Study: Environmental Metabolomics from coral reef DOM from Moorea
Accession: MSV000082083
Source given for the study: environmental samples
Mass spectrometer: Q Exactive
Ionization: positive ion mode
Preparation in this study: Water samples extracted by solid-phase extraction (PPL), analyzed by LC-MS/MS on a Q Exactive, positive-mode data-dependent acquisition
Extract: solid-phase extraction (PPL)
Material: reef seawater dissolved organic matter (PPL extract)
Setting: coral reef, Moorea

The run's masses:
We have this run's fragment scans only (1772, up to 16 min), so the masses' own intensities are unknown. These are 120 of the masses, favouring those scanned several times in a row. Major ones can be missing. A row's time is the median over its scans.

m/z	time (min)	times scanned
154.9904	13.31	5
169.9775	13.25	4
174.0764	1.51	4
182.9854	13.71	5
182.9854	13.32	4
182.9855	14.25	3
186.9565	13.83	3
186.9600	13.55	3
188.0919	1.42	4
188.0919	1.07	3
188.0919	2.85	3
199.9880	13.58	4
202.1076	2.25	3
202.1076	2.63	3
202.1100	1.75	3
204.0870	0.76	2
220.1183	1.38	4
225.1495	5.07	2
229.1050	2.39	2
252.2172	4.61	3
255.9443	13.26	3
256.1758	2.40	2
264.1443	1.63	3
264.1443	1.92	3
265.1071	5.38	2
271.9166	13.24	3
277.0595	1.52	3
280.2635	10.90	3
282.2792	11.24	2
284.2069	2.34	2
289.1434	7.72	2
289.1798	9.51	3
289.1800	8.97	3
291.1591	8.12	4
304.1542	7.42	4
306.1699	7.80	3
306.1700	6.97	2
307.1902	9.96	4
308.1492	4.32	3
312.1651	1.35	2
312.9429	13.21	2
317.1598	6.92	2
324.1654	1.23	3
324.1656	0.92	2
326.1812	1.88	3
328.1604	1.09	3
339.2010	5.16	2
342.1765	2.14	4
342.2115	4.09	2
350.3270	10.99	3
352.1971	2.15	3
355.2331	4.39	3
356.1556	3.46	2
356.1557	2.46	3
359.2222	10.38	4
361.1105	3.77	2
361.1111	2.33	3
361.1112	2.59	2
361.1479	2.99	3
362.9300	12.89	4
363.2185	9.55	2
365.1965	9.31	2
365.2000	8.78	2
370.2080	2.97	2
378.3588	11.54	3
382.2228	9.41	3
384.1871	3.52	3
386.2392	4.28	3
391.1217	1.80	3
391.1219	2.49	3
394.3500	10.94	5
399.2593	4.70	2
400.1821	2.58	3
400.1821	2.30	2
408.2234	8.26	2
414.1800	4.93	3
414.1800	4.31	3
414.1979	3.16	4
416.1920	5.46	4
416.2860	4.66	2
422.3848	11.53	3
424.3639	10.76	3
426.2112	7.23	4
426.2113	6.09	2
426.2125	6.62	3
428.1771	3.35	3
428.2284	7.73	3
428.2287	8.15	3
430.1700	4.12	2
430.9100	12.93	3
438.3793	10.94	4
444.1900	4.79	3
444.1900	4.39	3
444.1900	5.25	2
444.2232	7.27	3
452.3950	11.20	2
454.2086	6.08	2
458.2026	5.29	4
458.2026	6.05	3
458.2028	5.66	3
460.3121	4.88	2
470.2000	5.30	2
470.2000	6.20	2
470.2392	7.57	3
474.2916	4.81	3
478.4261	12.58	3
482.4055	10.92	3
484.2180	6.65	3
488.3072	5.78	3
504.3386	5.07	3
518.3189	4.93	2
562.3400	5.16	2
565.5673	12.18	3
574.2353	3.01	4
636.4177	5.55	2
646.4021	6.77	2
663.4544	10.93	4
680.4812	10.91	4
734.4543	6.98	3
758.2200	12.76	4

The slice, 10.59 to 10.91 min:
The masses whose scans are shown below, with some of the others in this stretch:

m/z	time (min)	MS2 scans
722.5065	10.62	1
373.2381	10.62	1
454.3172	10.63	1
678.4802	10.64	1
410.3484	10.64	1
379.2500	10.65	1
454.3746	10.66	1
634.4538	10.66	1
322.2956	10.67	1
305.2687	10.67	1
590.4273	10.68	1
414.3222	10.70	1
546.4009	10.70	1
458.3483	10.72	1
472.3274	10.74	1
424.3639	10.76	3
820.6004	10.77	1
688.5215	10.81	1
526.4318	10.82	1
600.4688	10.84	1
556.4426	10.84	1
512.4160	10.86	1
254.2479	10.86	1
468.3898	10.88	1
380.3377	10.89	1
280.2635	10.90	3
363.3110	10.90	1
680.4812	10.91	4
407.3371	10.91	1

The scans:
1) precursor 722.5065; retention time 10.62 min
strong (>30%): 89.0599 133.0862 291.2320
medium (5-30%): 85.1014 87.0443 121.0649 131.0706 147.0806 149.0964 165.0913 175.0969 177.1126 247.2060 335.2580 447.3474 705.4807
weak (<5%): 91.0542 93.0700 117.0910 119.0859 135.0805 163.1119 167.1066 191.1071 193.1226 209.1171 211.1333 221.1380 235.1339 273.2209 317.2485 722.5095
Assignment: [M+NH4]+ of C37H68O12; a weak lead is CCCCCCCCCc1ccc(OCCOCCOCCOCCOCCOCCOCCOCCOCCOCCOCCO)cc1 or something close to it. Likely class: Phenol ethers.
Peaks:
85.1014 C6H13+
87.0443 C4H7O2+
89.0599 C4H9O2+
121.0649 C8H9O+
131.0706 C6H11O3+
133.0862 C6H13O3+
135.0805 C9H11O+
147.0806 C10H11O+
149.0964 C10H13O+
163.1119 C11H15O+
165.0913 C10H13O2+
175.0969 C8H15O4+
177.1126 C8H17O4+
247.2060 C17H27O+
291.2320 C19H31O2+
335.2580 C21H35O3+
705.4807 C37H69O12+ loss of NH3
722.5095 C37H72NO12+ (precursor)
Ranked candidates for C37H68O12 [M+NH4]+:
CCCCCCCCCc1ccc(OCCOCCOCCOCCOCCOCCOCCOCCOCCOCCOCCO)cc1 (0.34)
CCCCCCC(C)(C)c1ccc(OCCOCCOCCOCCOCCOCCOCCOCCOCCOCCOCCO)cc1 (0.09)
CCC(C)CCC(CC)c1ccc(OCCOCCOCCOCCOCCOCCOCCOCCOCCOCCOCCO)cc1 (0.04)
none of these (0.53)

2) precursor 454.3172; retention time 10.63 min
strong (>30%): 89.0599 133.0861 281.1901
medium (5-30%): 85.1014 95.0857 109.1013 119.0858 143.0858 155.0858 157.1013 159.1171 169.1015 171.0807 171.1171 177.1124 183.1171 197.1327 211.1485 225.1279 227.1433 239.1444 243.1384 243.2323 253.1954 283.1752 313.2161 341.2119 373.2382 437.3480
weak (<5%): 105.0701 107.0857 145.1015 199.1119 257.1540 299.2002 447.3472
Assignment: Tentative composition C25H44NO6+.
Peaks:
85.1014 C6H13+
95.0857 C7H11+
105.0701 C8H9+
107.0857 C8H11+
109.1013 C8H13+
119.0858 C9H11+
143.0858 C11H11+
145.1015 C11H13+
155.0858 C12H11+
157.1013 C12H13+
159.1171 C12H15+
169.1015 C13H13+
171.0807 C12H11O+
171.1171 C13H15+
183.1171 C14H15+
197.1327 C15H17+
199.1119 C14H15O+
211.1485 C16H19+
225.1279 C16H17O+
227.1433 C16H19O+
243.1384 C16H19O2+
243.2323 C15H31O2+
341.2119 C22H29O3+
373.2382 C23H33O4+

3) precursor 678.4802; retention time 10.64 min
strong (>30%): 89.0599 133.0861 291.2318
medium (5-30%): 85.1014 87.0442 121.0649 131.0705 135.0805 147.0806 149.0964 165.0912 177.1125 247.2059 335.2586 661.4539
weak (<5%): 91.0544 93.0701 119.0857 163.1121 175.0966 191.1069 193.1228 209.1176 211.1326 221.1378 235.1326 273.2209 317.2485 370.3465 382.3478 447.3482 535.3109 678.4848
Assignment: [M+NH4]+ of C35H64O11; a weak lead is CCCCCCCCCc1ccc(OCCOCCOCCOCCOCCOCCOCCOCCOCCOCCO)cc1 or something close to it. Likely class: Phenol ethers.
Peaks:
85.1014 C6H13+
87.0442 C4H7O2+
89.0599 C4H9O2+
121.0649 C8H9O+
131.0705 C6H11O3+
133.0861 C6H13O3+
135.0805 C9H11O+
147.0806 C10H11O+
149.0964 C10H13O+
163.1121 C11H15O+
165.0912 C10H13O2+
175.0966 C8H15O4+
177.1125 C8H17O4+
209.1176 C12H17O3+
247.2059 C17H27O+
273.2209 C19H29O+
291.2318 C19H31O2+
335.2586 C21H35O3+
661.4539 C35H65O11+ loss of NH3
678.4848 C35H68NO11+ (precursor)
Ranked candidates for C35H64O11 [M+NH4]+:
CCCCCCCCCc1ccc(OCCOCCOCCOCCOCCOCCOCCOCCOCCOCCO)cc1 (0.18)
CCCCCCC(C)(C)c1ccc(OCCOCCOCCOCCOCCOCCOCCOCCOCCOCCO)cc1 (0.14)
CC(C)CC(C)CC(C)c1ccc(OCCOCCOCCOCCOCCOCCOCCOCCOCCOCCO)cc1 (0.06)
none of these (0.62)

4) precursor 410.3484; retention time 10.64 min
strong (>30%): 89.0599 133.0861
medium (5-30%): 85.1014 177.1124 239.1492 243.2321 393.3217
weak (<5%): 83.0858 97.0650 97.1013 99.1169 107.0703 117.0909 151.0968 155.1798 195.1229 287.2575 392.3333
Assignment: [M+NH4]+ of C21H44O6; a weak lead is 2-[2-[2-[2-(2-undecoxyethoxy)ethoxy]ethoxy]ethoxy]ethanol, CCCCCCCCCCCOCCOCCOCCOCCOCCO or something close to it. Likely class: Organooxygen compounds.
Peaks:
85.1014 C6H13+
239.1492 C10H23O6+
393.3217 C21H45O6+ loss of NH3

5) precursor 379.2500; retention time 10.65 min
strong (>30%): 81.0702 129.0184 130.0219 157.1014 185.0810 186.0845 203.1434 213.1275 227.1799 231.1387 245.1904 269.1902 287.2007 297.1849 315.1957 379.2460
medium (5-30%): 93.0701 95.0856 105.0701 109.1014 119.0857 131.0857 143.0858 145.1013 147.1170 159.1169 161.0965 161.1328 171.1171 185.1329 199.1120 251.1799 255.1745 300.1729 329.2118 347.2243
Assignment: Tentative composition C22H35O5+.
Peaks:
81.0702 C6H9+
93.0701 C7H9+
95.0856 C7H11+
105.0701 C8H9+
109.1014 C8H13+
119.0857 C9H11+
129.0184 C5H5O4+
131.0857 C10H11+
143.0858 C11H11+
145.1013 C11H13+
147.1170 C11H15+
157.1014 C12H13+
159.1169 C12H15+
161.0965 C11H13O+
161.1328 C12H17+
171.1171 C13H15+
185.0810 C9H13O4+
185.1329 C14H17+
199.1120 C14H15O+
203.1434 C14H19O+
227.1799 C17H23+
231.1387 C15H19O2+
245.1904 C17H25O+
251.1799 C19H23+
269.1902 C19H25O+
287.2007 C19H27O2+ loss of C3H8O3
297.1849 C20H25O2+
300.1729 C19H24O3+•
315.1957 C20H27O3+
329.2118 C21H29O3+
379.2460 C22H35O5+ (precursor)

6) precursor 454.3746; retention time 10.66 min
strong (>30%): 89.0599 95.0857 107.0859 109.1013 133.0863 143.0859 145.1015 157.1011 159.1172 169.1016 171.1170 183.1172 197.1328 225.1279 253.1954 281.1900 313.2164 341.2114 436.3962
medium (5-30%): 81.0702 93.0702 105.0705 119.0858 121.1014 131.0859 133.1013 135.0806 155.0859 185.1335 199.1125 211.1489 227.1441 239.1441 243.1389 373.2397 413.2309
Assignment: The ion is C23H52NO7+. A better scan would help confirm this.
Peaks:
81.0702 C6H9+
89.0599 C4H9O2+
93.0702 C7H9+
95.0857 C7H11+
105.0705 C8H9+
107.0859 C8H11+
109.1013 C8H13+
119.0858 C9H11+
121.1014 C9H13+
131.0859 C10H11+
133.0863 C6H13O3+
133.1013 C10H13+
135.0806 C9H11O+
143.0859 C11H11+
145.1015 C11H13+
155.0859 C12H11+
157.1011 C12H13+
159.1172 C12H15+
169.1016 C13H13+
171.1170 C13H15+
183.1172 C14H15+
185.1335 C14H17+
197.1328 C15H17+
211.1489 C16H19+

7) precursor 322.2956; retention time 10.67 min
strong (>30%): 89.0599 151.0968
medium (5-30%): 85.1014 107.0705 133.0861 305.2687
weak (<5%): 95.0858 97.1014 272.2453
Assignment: [M+NH4]+ of C17H36O4; a weak lead is 2-[2-(2-undecoxyethoxy)ethoxy]ethanol, CCCCCCCCCCCOCCOCCOCCO or something close to it. Likely class: Organooxygen compounds.
Peaks:
85.1014 C6H13+
107.0705 C4H11O3+
151.0968 C6H15O4+
305.2687 C17H37O4+ loss of NH3

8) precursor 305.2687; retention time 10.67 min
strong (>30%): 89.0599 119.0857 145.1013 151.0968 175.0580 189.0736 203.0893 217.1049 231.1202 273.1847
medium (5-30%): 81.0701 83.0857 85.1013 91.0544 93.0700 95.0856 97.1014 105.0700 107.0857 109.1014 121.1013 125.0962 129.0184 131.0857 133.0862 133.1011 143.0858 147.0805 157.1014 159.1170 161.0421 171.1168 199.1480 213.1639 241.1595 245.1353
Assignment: Appears at about the same time as scan 7, and together they fit one molecule, C17H36O4, as [M+NH4]+ there and [M+H]+ here. [M+H]+ of C17H36O4; a weak lead is 2-[2-(2-undecoxyethoxy)ethoxy]ethanol, CCCCCCCCCCCOCCOCCOCCO or something close to it.

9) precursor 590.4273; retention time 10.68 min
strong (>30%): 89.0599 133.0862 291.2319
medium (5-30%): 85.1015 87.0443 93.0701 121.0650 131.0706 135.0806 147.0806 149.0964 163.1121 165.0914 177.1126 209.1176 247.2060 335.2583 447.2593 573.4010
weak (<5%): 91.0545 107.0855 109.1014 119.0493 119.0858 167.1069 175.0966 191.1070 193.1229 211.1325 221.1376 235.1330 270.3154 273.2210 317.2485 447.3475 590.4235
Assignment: [M+NH4]+ of C31H56O9; a weak lead is CCCCCCCCCc1ccc(OCCOCCOCCOCCOCCOCCOCCOCCO)cc1 or something close to it.
Peaks:
85.1015 C6H13+
87.0443 C4H7O2+
93.0701 C7H9+
121.0650 C8H9O+
131.0706 C6H11O3+
135.0806 C9H11O+
147.0806 C10H11O+
149.0964 C10H13O+
163.1121 C11H15O+
165.0914 C10H13O2+
209.1176 C12H17O3+
247.2060 C17H27O+
291.2319 C19H31O2+
447.2593 C22H39O9+
447.3475 C28H47O4+
573.4010 C31H57O9+ loss of NH3
590.4235 C31H60NO9+ (precursor)
Ranked candidates for C31H56O9 [M+NH4]+:
CCCCCCCCCc1ccc(OCCOCCOCCOCCOCCOCCOCCOCCO)cc1 (0.30)
CCCCCCC(C)(C)c1ccc(OCCOCCOCCOCCOCCOCCOCCOCCO)cc1 (0.20)
none of these (0.50)

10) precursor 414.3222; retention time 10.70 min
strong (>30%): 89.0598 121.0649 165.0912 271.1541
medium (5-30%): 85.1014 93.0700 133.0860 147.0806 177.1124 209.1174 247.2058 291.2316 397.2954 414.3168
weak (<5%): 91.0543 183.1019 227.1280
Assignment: Likely formula C23H40O5 ([M+NH4]+, ion C23H44NO5+).
Peaks:
85.1014 C6H13+
93.0700 C7H9+
121.0649 C8H9O+
147.0806 C10H11O+
165.0912 C10H13O2+
183.1019 C10H15O3+
209.1174 C12H17O3+
271.1541 C14H23O5+
397.2954 C23H41O5+ loss of NH3

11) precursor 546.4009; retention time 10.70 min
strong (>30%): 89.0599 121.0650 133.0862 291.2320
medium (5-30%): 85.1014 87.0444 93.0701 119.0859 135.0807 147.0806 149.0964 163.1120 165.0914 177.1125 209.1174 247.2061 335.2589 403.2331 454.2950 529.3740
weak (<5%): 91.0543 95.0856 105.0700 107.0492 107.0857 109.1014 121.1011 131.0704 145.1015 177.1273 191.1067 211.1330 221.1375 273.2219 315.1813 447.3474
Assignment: [M+NH4]+ of C29H52O8; a weak lead is CCCCCCCCCc1ccc(OCCOCCOCCOCCOCCOCCOCCO)cc1 or something close to it.
Peaks:
85.1014 C6H13+
87.0444 C4H7O2+
93.0701 C7H9+
119.0859 C9H11+
121.0650 C8H9O+
121.1011 C9H13+
135.0807 C9H11O+
145.1015 C11H13+
147.0806 C10H11O+
149.0964 C10H13O+
163.1120 C11H15O+
165.0914 C10H13O2+
191.1067 C12H15O2+
209.1174 C12H17O3+
247.2061 C17H27O+
291.2320 C19H31O2+
315.1813 C16H27O6+
403.2331 C20H35O8+
447.3474 C28H47O4+
529.3740 C29H53O8+ loss of NH3
Ranked candidates for C29H52O8 [M+NH4]+:
CCCCCCCCCc1ccc(OCCOCCOCCOCCOCCOCCOCCO)cc1 (0.22)
CCCCCCC(C)(C)c1ccc(OCCOCCOCCOCCOCCOCCOCCO)cc1 (0.18)
none of these (0.60)

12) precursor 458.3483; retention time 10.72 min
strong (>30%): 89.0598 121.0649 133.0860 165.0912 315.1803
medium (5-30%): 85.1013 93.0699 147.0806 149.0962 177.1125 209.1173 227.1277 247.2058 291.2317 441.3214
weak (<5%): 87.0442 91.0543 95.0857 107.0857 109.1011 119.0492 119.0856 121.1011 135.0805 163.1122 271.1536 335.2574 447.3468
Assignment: Likely formula C25H44O6 ([M+NH4]+, ion C25H48NO6+). Likely class: Benzene and substituted derivatives.
Peaks:
85.1013 C6H13+
87.0442 C4H7O2+
93.0699 C7H9+
121.0649 C8H9O+
135.0805 C9H11O+
147.0806 C10H11O+
149.0962 C10H13O+
165.0912 C10H13O2+
209.1173 C12H17O3+
227.1277 C12H19O4+
247.2058 C17H27O+
271.1536 C14H23O5+
315.1803 C16H27O6+
441.3214 C25H45O6+ loss of NH3
Ranked candidates for C25H44O6 [M+NH4]+:
CCCCCCC(C)(C)c1ccc(OCCOCCOCCOCCOCCO)cc1 (0.28)
CCCCCCCCCc1ccc(OCCOCCOCCOCCOCCO)cc1 (0.14)
none of these (0.58)

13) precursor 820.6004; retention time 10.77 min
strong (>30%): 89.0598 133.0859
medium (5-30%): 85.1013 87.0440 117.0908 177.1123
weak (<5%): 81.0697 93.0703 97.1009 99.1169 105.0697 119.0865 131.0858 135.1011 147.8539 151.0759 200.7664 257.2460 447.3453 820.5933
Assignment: [M+NH4]+ of C40H82O15; a weak lead is CCCCCCCCCCCCOCCOCCOCCOCCOCCOCCOCCOCCOCCOCCOCCOCCOCCOCCO or something close to it.
Peaks:
85.1013 C6H13+
87.0440 C4H7O2+
89.0598 C4H9O2+
97.1009 C7H13+
117.0908 C6H13O2+
133.0859 C6H13O3+
177.1123 C8H17O4+
820.5933 C40H86NO15+ (precursor)

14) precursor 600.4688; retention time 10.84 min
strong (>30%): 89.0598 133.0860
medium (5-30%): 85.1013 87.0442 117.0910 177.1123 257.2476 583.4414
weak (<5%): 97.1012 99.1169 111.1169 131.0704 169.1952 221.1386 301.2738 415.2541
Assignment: [M+NH4]+ of C30H62O10; a weak lead is CCCCCCCCCCOCC(C)OCC(C)OCCOCCOCCOCCOCCOCCOCCO or something close to it. Likely class: Organooxygen compounds.
Peaks:
85.1013 C6H13+
87.0442 C4H7O2+
89.0598 C4H9O2+
117.0910 C6H13O2+
133.0860 C6H13O3+
177.1123 C8H17O4+
257.2476 C16H33O2+
301.2738 C18H37O3+
583.4414 C30H63O10+ loss of NH3

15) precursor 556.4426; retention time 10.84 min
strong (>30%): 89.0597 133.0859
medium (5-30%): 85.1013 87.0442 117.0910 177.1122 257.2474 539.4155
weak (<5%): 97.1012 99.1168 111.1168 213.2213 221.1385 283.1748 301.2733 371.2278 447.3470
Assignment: [M+NH4]+ of C28H58O9; a weak lead is Octaethylene glycol monododecyl ether, CCCCCCCCCCCCOCCOCCOCCOCCOCCOCCOCCOCCO or something close to it. Likely class: Organooxygen compounds.
Peaks:
85.1013 C6H13+
87.0442 C4H7O2+
89.0597 C4H9O2+
97.1012 C7H13+
117.0910 C6H13O2+
133.0859 C6H13O3+
177.1122 C8H17O4+
257.2474 C16H33O2+
371.2278 C16H35O9+
539.4155 C28H59O9+ loss of NH3

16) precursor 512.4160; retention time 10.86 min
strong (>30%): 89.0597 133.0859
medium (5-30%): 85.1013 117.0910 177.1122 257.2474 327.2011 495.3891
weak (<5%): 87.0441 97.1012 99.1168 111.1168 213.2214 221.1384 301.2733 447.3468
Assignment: Likely Dodecylheptaglycol, CCCCCCCCCCCCOCCOCCOCCOCCOCCOCCOCCO or a close isomer (C26H54O8, [M+NH4]+). Likely class: Organooxygen compounds.
Peaks:
85.1013 C6H13+
89.0597 C4H9O2+
97.1012 C7H13+
117.0910 C6H13O2+
133.0859 C6H13O3+
177.1122 C8H17O4+
257.2474 C16H33O2+
327.2011 C14H31O8+
495.3891 C26H55O8+ loss of NH3

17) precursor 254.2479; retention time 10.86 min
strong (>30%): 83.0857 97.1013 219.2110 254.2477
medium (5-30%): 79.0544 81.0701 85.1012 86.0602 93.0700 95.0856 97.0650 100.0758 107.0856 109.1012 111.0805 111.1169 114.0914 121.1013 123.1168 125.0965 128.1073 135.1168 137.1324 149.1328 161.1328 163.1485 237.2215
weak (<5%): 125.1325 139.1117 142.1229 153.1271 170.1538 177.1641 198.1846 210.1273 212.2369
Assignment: Likely formula C16H31NO ([M+H]+, ion C16H32NO+).
Peaks:
79.0544 C6H7+
81.0701 C6H9+
83.0857 C6H11+
85.1012 C6H13+
86.0602 C4H8NO+
93.0700 C7H9+
95.0856 C7H11+
97.0650 C6H9O+
97.1013 C7H13+
100.0758 C5H10NO+
107.0856 C8H11+
109.1012 C8H13+
111.0805 C7H11O+
111.1169 C8H15+
114.0914 C6H12NO+
121.1013 C9H13+
123.1168 C9H15+
125.0965 C8H13O+
125.1325 C9H17+
128.1073 C7H14NO+
135.1168 C10H15+
137.1324 C10H17+
139.1117 C9H15O+
142.1229 C8H16NO+
153.1271 C10H17O+
170.1538 C10H20NO+ loss of C6H12
177.1641 C13H21+
198.1846 C12H24NO+ loss of C4H8
212.2369 C14H30N+ loss of C2H2O
219.2110 C16H27+ loss of H2O + NH3
237.2215 C16H29O+ loss of NH3
254.2477 C16H32NO+ (precursor)

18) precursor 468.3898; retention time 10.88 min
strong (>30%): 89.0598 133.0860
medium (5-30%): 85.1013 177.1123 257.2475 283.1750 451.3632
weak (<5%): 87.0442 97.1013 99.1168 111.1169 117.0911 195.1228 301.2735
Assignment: Likely formula C24H50O7 ([M+NH4]+, ion C24H54NO7+). Likely class: Organooxygen compounds.
Peaks:
85.1013 C6H13+
257.2475 C16H33O2+
283.1750 C12H27O7+
451.3632 C24H51O7+ loss of NH3
Ranked candidates for C24H50O7 [M+NH4]+:
Hexaethylene glycol monododecyl ether, CCCCCCCCCCCCOCCOCCOCCOCCOCCOCCO (0.38)
CCCCCCCCCCC(C)OCCOCCOCCOCCOCCOCCO (in silico) (0.05)
none of these (0.57)

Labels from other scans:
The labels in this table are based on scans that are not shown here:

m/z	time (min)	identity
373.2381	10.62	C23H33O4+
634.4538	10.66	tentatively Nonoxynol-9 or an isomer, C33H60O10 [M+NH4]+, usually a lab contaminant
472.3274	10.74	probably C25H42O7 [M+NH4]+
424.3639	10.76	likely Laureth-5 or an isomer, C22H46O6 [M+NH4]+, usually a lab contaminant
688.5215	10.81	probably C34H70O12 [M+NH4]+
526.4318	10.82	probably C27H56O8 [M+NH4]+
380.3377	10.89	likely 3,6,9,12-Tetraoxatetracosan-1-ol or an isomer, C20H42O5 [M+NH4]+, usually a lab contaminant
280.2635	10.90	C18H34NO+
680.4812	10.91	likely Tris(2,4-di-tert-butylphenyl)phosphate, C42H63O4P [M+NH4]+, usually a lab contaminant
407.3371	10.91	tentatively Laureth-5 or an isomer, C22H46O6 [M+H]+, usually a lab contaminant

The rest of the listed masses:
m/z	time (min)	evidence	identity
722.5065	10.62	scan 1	tentatively CCCCCCCCCc1ccc(OCCOCCOCCOCCOCCOCCOCCOCCOCCOCCOCCO)cc1 or an isomer, C37H68O12 [M+NH4]+, usually a lab contaminant
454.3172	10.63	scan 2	tentatively C25H44NO6+
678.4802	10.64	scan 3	tentatively CCCCCCCCCc1ccc(OCCOCCOCCOCCOCCOCCOCCOCCOCCOCCO)cc1 or an isomer, C35H64O11 [M+NH4]+, usually a lab contaminant
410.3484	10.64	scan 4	tentatively 2-[2-[2-[2-(2-undecoxyethoxy)ethoxy]ethoxy]ethoxy]ethanol or an isomer, C21H44O6 [M+NH4]+, usually a lab contaminant
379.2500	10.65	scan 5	tentatively C22H35O5+
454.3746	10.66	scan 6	probably C23H52NO7+
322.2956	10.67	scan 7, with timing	probably [M+NH4]+ of the molecule that gives 305.2687 (tentatively 2-[2-(2-undecoxyethoxy)ethoxy]ethanol or an isomer), usually a lab contaminant
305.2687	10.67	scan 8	tentatively 2-[2-(2-undecoxyethoxy)ethoxy]ethanol or an isomer, C17H36O4 [M+H]+, usually a lab contaminant
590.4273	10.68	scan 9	tentatively CCCCCCCCCc1ccc(OCCOCCOCCOCCOCCOCCOCCOCCO)cc1 or an isomer, C31H56O9 [M+NH4]+, usually a lab contaminant
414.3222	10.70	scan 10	probably C23H40O5 [M+NH4]+
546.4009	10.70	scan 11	tentatively CCCCCCCCCc1ccc(OCCOCCOCCOCCOCCOCCOCCO)cc1 or an isomer, C29H52O8 [M+NH4]+, usually a lab contaminant
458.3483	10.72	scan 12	probably C25H44O6 [M+NH4]+
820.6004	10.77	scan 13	tentatively CCCCCCCCCCCCOCCOCCOCCOCCOCCOCCOCCOCCOCCOCCOCCOCCOCCOCCO or an isomer, C40H82O15 [M+NH4]+, usually a lab contaminant
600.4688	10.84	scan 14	tentatively CCCCCCCCCCOCC(C)OCC(C)OCCOCCOCCOCCOCCOCCOCCO or an isomer, C30H62O10 [M+NH4]+, usually a lab contaminant
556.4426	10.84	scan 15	tentatively Octaethylene glycol monododecyl ether or an isomer, C28H58O9 [M+NH4]+, usually a lab contaminant
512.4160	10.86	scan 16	likely Dodecylheptaglycol or an isomer, C26H54O8 [M+NH4]+, usually a lab contaminant
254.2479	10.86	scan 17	probably C16H31NO [M+H]+
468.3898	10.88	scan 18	probably C24H50O7 [M+NH4]+, in a PEG-type series, so probably a contaminant
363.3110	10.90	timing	probably [M+H]+ of the molecule that gives 380.3377 (likely 3,6,9,12-Tetraoxatetracosan-1-ol or an isomer), usually a lab contaminant

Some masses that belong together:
- At 10.67 min, 2 masses probably come from one molecule, tentatively 2-[2-(2-undecoxyethoxy)ethoxy]ethanol or an isomer (C17H36O4), usually a lab contaminant: 305.2687 [M+H]+ and 322.2956 [M+NH4]+.
- At 10.89 min, 2 masses probably come from one molecule, likely 3,6,9,12-Tetraoxatetracosan-1-ol or an isomer (C20H42O5), usually a lab contaminant: 380.3377 [M+NH4]+ and 363.3110 [M+H]+.